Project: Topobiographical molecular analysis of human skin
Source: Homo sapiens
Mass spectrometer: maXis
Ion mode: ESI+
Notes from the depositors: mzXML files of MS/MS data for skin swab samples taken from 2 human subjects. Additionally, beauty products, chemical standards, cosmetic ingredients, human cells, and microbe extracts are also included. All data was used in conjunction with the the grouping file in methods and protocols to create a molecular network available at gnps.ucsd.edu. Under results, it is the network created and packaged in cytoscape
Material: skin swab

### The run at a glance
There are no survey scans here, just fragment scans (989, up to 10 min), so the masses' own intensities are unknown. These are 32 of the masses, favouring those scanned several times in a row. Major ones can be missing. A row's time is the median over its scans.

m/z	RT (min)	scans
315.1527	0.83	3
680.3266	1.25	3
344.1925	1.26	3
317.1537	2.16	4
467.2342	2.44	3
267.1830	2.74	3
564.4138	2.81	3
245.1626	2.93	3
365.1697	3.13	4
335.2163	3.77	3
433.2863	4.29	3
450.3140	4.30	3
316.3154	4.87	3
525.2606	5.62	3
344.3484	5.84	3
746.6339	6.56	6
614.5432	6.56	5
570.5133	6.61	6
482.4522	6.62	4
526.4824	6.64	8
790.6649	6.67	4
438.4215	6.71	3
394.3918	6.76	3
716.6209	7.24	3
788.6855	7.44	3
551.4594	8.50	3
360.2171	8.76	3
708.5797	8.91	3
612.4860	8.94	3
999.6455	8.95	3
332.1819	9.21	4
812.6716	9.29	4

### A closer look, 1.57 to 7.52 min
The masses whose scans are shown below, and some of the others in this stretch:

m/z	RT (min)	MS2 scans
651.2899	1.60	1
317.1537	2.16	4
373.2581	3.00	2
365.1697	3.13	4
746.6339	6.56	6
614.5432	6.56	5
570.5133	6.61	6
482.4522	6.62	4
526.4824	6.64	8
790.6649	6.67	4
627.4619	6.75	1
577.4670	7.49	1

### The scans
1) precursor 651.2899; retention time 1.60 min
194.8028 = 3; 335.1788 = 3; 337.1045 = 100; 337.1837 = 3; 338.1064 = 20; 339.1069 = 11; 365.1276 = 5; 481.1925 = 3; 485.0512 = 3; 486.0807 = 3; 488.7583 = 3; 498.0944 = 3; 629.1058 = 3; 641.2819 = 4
Ion formula probably C38H44NaO8+. Another ion of the same compound would help confirm this.

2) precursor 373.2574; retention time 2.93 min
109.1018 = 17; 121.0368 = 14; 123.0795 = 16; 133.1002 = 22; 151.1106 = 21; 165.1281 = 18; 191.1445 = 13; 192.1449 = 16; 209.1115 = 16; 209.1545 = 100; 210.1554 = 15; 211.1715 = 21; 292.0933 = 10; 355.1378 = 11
Ion formula probably C20H37O6+.
Annotated peaks: m/z 209.1545 C13H21O2+; m/z 165.1281 C11H17O+; m/z 151.1106 C10H15O+; m/z 133.1002 C10H13+; m/z 123.0795 C8H11O+; m/z 109.1018 C8H13+

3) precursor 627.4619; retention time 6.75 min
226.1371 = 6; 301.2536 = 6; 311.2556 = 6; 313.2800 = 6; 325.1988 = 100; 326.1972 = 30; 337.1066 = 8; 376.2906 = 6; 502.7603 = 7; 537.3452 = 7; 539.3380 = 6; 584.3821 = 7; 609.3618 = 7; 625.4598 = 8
[M+H]+ of C32H66O11; a weak lead is CCCCCCCCCCCCOCCOCCOCCOCCOCCOCCOCCOCCOCCOCCO or something close to it. A better scan would help confirm this.
Annotated peaks: m/z 325.1988 C18H29O5+; m/z 311.2556 C19H35O3+; m/z 301.2536 C21H33O+

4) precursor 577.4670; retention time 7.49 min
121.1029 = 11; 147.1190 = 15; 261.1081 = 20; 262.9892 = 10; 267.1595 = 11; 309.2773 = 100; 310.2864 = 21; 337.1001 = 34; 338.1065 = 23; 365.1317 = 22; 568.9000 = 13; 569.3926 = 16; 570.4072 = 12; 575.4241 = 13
Ion formula probably C32H65O8+. Another ion of the same compound would help confirm this.

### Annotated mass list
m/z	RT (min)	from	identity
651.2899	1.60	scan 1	tentatively C38H44NaO8+
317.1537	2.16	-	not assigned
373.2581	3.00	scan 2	tentatively C20H37O6+
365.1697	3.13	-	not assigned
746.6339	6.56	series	likely a PEG-type polymer or detergent, one of a series with steps of C2H4O
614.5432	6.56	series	likely a PEG-type polymer or detergent, one of a series with steps of C2H4O
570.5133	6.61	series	likely a PEG-type polymer or detergent, one of a series with steps of C2H4O
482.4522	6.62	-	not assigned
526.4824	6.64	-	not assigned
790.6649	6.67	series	likely a PEG-type polymer or detergent, one of a series with steps of C2H4O
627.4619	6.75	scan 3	tentatively CCCCCCCCCCCCOCCOCCOCCOCCOCCOCCOCCOCCOCCOCCO or an isomer, C32H66O11 [M+H]+, usually a lab contaminant
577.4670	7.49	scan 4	tentatively C32H65O8+